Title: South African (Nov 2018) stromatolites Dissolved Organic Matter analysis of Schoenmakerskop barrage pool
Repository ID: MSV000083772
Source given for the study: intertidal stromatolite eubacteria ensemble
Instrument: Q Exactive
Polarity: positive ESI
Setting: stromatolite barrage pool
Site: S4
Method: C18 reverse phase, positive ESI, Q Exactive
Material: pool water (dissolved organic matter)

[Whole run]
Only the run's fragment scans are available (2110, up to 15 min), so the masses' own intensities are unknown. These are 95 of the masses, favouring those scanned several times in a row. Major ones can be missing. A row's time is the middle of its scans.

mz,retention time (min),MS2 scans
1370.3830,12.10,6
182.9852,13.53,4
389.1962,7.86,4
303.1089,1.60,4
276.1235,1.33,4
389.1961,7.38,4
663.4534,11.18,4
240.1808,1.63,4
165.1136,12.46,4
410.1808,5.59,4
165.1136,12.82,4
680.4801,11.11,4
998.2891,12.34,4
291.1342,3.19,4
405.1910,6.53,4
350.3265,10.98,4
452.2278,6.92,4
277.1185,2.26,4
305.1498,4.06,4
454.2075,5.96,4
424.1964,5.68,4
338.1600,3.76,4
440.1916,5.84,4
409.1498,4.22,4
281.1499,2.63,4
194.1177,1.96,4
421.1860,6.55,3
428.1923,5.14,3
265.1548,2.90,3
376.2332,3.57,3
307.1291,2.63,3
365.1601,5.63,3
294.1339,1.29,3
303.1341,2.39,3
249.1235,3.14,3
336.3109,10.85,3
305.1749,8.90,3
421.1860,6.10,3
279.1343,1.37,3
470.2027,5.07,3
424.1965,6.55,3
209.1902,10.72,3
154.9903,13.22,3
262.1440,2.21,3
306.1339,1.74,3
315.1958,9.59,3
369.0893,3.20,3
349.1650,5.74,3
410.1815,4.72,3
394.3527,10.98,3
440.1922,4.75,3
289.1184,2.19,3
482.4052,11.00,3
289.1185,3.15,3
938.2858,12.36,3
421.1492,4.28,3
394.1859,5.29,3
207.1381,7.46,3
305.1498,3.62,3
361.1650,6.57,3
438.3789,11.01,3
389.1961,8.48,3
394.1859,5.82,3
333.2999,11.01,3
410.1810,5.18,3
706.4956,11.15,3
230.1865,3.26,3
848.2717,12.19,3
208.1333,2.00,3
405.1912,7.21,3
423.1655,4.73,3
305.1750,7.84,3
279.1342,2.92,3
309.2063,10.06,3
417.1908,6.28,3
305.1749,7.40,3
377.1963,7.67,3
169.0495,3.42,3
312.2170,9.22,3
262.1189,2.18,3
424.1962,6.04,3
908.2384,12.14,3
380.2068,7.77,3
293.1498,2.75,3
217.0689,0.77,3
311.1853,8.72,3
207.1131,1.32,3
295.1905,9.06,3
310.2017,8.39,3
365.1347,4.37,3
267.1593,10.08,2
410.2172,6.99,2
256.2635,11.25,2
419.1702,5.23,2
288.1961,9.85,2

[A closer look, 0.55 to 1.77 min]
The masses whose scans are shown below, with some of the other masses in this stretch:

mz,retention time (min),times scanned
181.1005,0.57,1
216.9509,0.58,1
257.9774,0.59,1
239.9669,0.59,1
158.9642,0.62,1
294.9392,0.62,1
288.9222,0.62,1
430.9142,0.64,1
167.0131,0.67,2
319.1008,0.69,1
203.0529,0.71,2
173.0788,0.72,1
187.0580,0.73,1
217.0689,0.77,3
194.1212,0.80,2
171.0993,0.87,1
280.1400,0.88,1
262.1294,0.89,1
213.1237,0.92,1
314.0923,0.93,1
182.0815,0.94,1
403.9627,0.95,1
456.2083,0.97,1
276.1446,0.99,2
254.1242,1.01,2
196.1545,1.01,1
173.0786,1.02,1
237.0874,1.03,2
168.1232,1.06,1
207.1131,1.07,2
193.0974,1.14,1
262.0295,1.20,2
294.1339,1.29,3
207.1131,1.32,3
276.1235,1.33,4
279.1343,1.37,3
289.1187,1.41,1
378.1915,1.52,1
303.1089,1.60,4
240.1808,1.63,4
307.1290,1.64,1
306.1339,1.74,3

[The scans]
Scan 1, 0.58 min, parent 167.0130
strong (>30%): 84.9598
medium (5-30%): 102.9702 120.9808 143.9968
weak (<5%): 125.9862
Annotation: Likely inorganic or metal-containing ion. (p = 0.80)

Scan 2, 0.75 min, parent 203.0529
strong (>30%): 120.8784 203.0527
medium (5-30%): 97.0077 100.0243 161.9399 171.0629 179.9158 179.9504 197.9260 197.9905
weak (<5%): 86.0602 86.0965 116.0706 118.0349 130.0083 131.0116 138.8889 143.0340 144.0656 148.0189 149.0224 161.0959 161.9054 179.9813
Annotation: Best ion formula, uncertain: C6H12NaO6+. This spectrum alone may not be enough to confirm it. Much of the strong signal is not assigned to this ion.

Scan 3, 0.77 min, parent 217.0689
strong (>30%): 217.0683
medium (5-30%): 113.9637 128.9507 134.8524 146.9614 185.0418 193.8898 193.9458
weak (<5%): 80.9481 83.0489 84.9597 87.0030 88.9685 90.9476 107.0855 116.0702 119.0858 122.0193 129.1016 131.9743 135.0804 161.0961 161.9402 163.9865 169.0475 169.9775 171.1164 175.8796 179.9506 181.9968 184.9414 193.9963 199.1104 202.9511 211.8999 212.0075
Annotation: Neutral losses: CH4O to 185.0418. Low-mass fragments fit 119.0858 C9H11+, 83.0489 C5H7O+.

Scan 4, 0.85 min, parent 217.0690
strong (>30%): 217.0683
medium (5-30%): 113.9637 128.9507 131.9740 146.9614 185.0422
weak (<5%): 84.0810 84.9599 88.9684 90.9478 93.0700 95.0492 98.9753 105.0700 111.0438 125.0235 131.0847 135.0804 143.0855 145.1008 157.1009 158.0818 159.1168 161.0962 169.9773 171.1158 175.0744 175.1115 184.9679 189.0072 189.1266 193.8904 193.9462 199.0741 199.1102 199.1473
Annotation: Neutral losses: CH4O to 185.0422. Low-mass fragments fit 157.1009 C12H13+, 145.1008 C11H13+, 143.0855 C11H11+, 125.0235 C6H5O3+, 111.0438 C6H7O2+, 105.0700 C8H9+, 95.0492 C6H7O+, 93.0700 C7H9+.

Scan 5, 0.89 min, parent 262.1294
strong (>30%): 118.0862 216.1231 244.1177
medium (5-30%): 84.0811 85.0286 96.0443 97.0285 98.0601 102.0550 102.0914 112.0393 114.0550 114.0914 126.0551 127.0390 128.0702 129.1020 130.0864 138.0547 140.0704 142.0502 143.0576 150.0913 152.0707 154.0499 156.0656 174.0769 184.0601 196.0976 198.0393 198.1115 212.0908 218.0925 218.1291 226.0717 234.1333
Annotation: Neutral losses: H2O to 244.1177, CO to 234.1333, CH2O2 to 216.1231, C5H8O4 to 130.0864. Ranked ion formulas (unconfirmed): C11H20NO6+ 0.84. Top candidate: [M+H]+ of C11H19NO6. Assuming C11H20NO6+: peaks explained: 244.1177 C11H18NO5+, 234.1333 C10H20NO5+, 216.1231 C10H18NO4+, 212.0908 C10H14NO4+, 198.1115 C10H16NO3+, 196.0976 C10H14NO3+, 184.0601 C8H10NO4+, 174.0769 C7H12NO4+, 156.0656 C7H10NO3+, 152.0707 C8H10NO2+, 150.0913 C9H12NO+, 142.0502 C6H8NO3+, 140.0704 C7H10NO2+, 138.0547 C7H8NO2+, 130.0864 C6H12NO2+, 128.0702 C6H10NO2+, 127.0390 C6H7O3+, 126.0551 C6H8NO2+, 118.0862 C5H12NO2+, 114.0914 C6H12NO+, 114.0550 C5H8NO2+, 112.0393 C5H6NO2+, 102.0914 C5H12NO+, 102.0550 C4H8NO2+, 98.0601 C5H8NO+, 97.0285 C5H5O2+, 96.0443 C5H6NO+, 85.0286 C4H5O2+, 84.0811 C5H10N+.

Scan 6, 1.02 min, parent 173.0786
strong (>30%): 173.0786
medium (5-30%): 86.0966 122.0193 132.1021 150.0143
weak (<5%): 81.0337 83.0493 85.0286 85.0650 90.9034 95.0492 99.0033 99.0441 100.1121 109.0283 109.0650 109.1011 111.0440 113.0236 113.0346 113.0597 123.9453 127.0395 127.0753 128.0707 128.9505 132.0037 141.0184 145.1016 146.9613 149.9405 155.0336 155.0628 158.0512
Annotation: Low-mass fragments fit 128.0707 C6H10NO2+, 127.0395 C6H7O3+, 113.0236 C5H5O3+, 99.0441 C5H7O2+.

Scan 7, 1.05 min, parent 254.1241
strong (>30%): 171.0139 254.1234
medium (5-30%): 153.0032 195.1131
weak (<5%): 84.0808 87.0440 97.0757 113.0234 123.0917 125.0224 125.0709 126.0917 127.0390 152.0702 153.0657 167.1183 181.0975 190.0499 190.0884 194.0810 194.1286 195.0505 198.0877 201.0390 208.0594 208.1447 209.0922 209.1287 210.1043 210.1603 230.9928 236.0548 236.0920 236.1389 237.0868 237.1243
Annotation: Neutral losses: C3H9N to 195.0505.

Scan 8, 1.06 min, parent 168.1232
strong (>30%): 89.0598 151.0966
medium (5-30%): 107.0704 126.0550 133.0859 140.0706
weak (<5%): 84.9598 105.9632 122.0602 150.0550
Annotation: [M+NH4]+ of C6H14O4, probably Triethylene glycol, OCCOCCOCCO. (p = 0.81). Likely class: Organooxygen compounds.
Fragment ions: m/z 151.0966 C6H15O4+ loss of NH3; m/z 107.0704 C4H11O3+ from *OCCOCCO; m/z 89.0598 C4H9O2+ from *CCOCCO
Chance of each structure for C6H14O4 [M+NH4]+: Triethylene glycol, OCCOCCOCCO: 0.81; other: 0.19

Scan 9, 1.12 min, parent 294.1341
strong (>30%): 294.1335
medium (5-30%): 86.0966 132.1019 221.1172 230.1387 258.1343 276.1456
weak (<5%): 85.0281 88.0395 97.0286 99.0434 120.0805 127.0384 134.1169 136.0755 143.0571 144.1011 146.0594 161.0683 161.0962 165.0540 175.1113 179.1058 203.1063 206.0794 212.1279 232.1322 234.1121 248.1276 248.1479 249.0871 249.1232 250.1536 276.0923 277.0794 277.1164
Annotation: The ion is C15H20NO5+. A better scan would help confirm this.

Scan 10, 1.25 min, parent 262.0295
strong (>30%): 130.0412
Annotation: [M+H]+ of C8H8FN3O4S; best candidate, uncertain: Emtricitabine carboxylic acid, Nc1nc(=O)n(C2CSC(C(=O)O)O2)cc1F. A better scan would help confirm this. (p = 0.53).
Fragment ions: m/z 130.0412 C4H5FN3O+
Chance of each structure for C8H8FN3O4S [M+H]+: Emtricitabine carboxylic acid, Nc1nc(=O)n(C2CSC(C(=O)O)O2)cc1F: 0.53; other: 0.47

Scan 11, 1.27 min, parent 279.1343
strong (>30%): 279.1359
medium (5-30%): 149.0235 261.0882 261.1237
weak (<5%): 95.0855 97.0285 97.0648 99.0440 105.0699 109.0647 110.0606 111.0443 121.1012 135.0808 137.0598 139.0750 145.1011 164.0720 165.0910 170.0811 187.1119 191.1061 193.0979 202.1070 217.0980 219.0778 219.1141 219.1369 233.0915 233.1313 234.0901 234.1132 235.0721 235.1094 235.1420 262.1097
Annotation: Neutral losses: H2O to 261.1237, CH3NO to 234.1132, C2H6O to 233.0915. Low-mass fragments fit 170.0811 C8H12NO3+, 145.1011 C11H13+, 111.0443 C6H7O2+, 110.0606 C6H8NO+, 109.0647 C7H9O+, 105.0699 C8H9+, 99.0440 C5H7O2+, 97.0648 C6H9O+, 97.0285 C5H5O2+, 95.0855 C7H11+.

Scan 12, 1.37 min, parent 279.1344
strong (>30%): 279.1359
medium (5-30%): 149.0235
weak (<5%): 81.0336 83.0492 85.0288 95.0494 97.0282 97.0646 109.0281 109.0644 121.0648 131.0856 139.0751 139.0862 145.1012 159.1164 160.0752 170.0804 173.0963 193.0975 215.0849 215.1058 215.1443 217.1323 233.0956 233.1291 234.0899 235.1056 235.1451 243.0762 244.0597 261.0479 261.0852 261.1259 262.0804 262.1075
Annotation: Neutral losses: CO2 to 235.1451, CH2O2 to 233.1291. Low-mass fragments fit 159.1164 C12H15+, 145.1012 C11H13+, 139.0862 C7H11N2O+, 131.0856 C10H11+, 121.0648 C8H9O+, 109.0644 C7H9O+, 109.0281 C6H5O2+, 97.0646 C6H9O+, 97.0282 C5H5O2+, 95.0494 C6H7O+, 85.0288 C4H5O2+, 83.0492 C5H7O+, 81.0336 C5H5O+.

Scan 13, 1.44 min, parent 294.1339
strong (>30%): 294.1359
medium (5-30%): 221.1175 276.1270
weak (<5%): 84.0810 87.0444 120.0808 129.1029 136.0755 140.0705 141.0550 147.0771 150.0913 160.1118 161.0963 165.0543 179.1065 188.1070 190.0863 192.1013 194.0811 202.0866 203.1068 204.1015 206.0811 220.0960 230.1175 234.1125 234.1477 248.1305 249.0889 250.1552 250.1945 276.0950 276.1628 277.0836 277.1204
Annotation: Neutral losses: C2H4O2 to 234.1125, CH2O2 + H2O to 230.1175. Low-mass fragments fit 160.1118 C11H14N+, 150.0913 C9H12NO+, 141.0550 C7H9O3+, 140.0705 C7H10NO2+, 136.0755 C8H10NO+, 120.0808 C8H10N+, 87.0444 C4H7O2+, 84.0810 C5H10N+. Often a marker: 136.0755 (tyrosine immonium), 120.0808 (phenylalanine immonium); isomers are possible.

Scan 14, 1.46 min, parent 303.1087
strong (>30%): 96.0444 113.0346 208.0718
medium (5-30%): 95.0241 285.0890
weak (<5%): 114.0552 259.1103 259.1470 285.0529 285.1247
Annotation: Ranked ion formulas (unconfirmed): C14H15N4O4+ 0.62. Top candidate: [M+H]+ of C14H14N4O4. Assuming C14H15N4O4+: fragment formulas: 208.0718 C9H10N3O3+, 113.0346 C4H5N2O2+, 96.0444 C5H6NO+, 95.0241 C4H3N2O+.

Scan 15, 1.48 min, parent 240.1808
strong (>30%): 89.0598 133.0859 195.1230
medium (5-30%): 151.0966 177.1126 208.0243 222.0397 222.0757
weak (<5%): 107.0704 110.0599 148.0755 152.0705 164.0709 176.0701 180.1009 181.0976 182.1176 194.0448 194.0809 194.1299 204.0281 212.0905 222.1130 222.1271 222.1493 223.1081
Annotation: [M+NH4]+ of C10H22O5; best candidate, uncertain: 3,6,9,12-Tetraoxatetradecan-1-ol, CCOCCOCCOCCOCCO. (p = 0.68). Likely class: Organooxygen compounds. A better scan would help confirm this.
Fragment ions: m/z 195.1230 C8H19O5+ loss of C2H7N; m/z 177.1126 C8H17O4+; m/z 151.0966 C6H15O4+ loss of C4H11NO; m/z 107.0704 C4H11O3+; m/z 89.0598 C4H9O2+
Chance of each structure for C10H22O5 [M+NH4]+: 3,6,9,12-Tetraoxatetradecan-1-ol, CCOCCOCCOCCOCCO: 0.68; other: 0.32

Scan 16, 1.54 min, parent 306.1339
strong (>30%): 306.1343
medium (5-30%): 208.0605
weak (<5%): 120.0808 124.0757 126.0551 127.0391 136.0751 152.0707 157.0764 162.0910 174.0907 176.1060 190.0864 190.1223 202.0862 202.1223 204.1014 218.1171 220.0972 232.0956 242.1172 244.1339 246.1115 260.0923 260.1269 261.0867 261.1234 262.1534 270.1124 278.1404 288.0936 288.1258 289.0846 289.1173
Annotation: Likely formula C16H19NO5 ([M+H]+, ion C16H20NO5+). (p = 0.72).
Fragment ions: m/z 306.1343 C16H20NO5+ (precursor); m/z 270.1124 C16H16NO3+ loss of 2 H2O; m/z 260.0923 C14H14NO4+ loss of C2H6O; m/z 246.1115 C14H16NO3+ loss of C2H4O2; m/z 244.1339 C15H18NO2+ loss of CH2O3; m/z 242.1172 C15H16NO2+ loss of CH2O2 + H2O; m/z 220.0972 C12H14NO3+ loss of C4H6O2; m/z 218.1171 C13H16NO2+ loss of C3H4O3; m/z 208.0605 C10H10NO4+ loss of C6H10O; m/z 204.1014 C12H14NO2+; m/z 202.1223 C13H16NO+; m/z 202.0862 C12H12NO2+; m/z 190.1223 C12H16NO+; m/z 190.0864 C11H12NO2+; m/z 176.1060 C11H14NO+; m/z 174.0907 C11H12NO+; m/z 162.0910 C10H12NO+; m/z 152.0707 C8H10NO2+; m/z 136.0751 C8H10NO+; m/z 127.0391 C6H7O3+; m/z 126.0551 C6H8NO2+; m/z 124.0757 C7H10NO+; m/z 120.0808 C8H10N+
Chance of each structure for C16H19NO5 [M+H]+: CCCCC1(O)CC(=O)OCc2c1cc1n(c2=O)CCC1=O: 0.17; other: 0.83

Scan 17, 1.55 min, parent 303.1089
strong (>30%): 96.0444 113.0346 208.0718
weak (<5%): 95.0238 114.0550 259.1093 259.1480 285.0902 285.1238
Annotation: Ranked ion formulas (unconfirmed): C14H15N4O4+ 0.75. Top candidate: [M+H]+ of C14H14N4O4. Assuming C14H15N4O4+: assigned ions: 208.0718 C9H10N3O3+, 113.0346 C4H5N2O2+, 96.0444 C5H6NO+.

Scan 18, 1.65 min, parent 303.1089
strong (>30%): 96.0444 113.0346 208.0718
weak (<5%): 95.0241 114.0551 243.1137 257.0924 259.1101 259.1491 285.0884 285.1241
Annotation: Ranked ion formulas (unconfirmed): C14H15N4O4+ 0.64. Top candidate: [M+H]+ of C14H14N4O4. Assuming C14H15N4O4+: assigned product ions: 208.0718 C9H10N3O3+, 113.0346 C4H5N2O2+, 96.0444 C5H6NO+, 95.0241 C4H3N2O+.

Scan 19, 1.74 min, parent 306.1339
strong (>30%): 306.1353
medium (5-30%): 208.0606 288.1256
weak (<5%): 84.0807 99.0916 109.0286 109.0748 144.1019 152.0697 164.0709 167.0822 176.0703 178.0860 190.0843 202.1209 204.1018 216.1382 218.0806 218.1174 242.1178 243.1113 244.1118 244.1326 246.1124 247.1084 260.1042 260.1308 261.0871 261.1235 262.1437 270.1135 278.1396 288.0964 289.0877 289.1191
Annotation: Likely formula C16H19NO5 ([M+H]+, ion C16H20NO5+). (p = 0.73).
Fragment ions: m/z 306.1353 C16H20NO5+ (precursor); m/z 278.1396 C15H20NO4+ loss of CO; m/z 262.1437 C15H20NO3+ loss of CO2; m/z 246.1124 C14H16NO3+ loss of C2H4O2; m/z 244.1326 C15H18NO2+ loss of CH2O3; m/z 242.1178 C15H16NO2+ loss of CH2O2 + H2O; m/z 218.1174 C13H16NO2+ loss of C3H4O3; m/z 218.0806 C12H12NO3+ loss of C4H8O2; m/z 216.1382 C14H18NO+ loss of C2H2O4; m/z 208.0606 C10H10NO4+ loss of C6H10O; m/z 204.1018 C12H14NO2+; m/z 178.0860 C10H12NO2+; m/z 176.0703 C10H10NO2+; m/z 164.0709 C9H10NO2+; m/z 152.0697 C8H10NO2+; m/z 144.1019 C7H14NO2+; m/z 109.0286 C6H5O2+; m/z 84.0807 C5H10N+
Chance of each structure for C16H19NO5 [M+H]+: CCCCC1(O)CC(=O)OCc2c1cc1n(c2=O)CCC1=O: 0.18; other: 0.82

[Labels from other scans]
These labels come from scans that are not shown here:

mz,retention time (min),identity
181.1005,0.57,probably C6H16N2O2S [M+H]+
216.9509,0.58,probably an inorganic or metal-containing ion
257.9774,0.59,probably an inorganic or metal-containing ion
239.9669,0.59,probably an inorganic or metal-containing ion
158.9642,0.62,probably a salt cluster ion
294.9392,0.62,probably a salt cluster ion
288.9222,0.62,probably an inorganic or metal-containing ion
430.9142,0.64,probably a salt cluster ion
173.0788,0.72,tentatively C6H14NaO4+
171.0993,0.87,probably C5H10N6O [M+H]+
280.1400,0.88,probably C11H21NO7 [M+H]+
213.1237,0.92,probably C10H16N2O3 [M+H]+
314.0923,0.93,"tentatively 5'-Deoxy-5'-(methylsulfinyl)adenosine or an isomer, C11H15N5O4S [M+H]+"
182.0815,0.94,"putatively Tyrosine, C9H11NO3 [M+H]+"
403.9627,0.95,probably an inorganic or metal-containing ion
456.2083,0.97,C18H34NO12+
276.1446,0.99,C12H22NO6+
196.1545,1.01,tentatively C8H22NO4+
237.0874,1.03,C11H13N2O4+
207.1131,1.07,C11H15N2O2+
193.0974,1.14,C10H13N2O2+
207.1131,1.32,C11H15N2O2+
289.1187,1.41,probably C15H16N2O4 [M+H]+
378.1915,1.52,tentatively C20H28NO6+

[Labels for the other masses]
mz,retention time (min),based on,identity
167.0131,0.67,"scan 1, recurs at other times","probably an inorganic or metal-containing ion (perhaps background, or a peak's tail)"
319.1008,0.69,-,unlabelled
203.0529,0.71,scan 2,tentatively C6H12NaO6+ (the spectrum may be mixed)
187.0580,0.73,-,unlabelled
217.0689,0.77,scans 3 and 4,unlabelled
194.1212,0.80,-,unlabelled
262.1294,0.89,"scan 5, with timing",probably [M+H-H2O]+ of the molecule that gives 280.1400 (C11H21NO7)
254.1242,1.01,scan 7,unlabelled
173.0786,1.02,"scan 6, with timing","probably [M+Na]+ of the molecule that gives 168.1232 (likely Triethylene glycol), usually a lab contaminant"
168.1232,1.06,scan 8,"likely Triethylene glycol, C6H14O4 [M+NH4]+, usually a lab contaminant"
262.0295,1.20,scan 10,"tentatively Emtricitabine carboxylic acid, C8H8FN3O4S [M+H]+"
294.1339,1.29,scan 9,probably C15H20NO5+
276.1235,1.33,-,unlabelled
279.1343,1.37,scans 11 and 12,unlabelled
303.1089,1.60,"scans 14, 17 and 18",unlabelled
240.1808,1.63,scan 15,"tentatively 3,6,9,12-Tetraoxatetradecan-1-ol, C10H22O5 [M+NH4]+, usually a lab contaminant"
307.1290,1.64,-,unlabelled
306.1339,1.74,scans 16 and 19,probably C16H19NO5 [M+H]+

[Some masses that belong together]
- At 0.88 min, 2 masses probably come from one molecule, C11H21NO7: 280.1400 [M+H]+ and 262.1294 [M+H-H2O]+.
- At 1.06 min, 2 masses probably come from one molecule, likely Triethylene glycol (C6H14O4), usually a lab contaminant: 168.1232 [M+NH4]+ and 173.0786 [M+Na]+.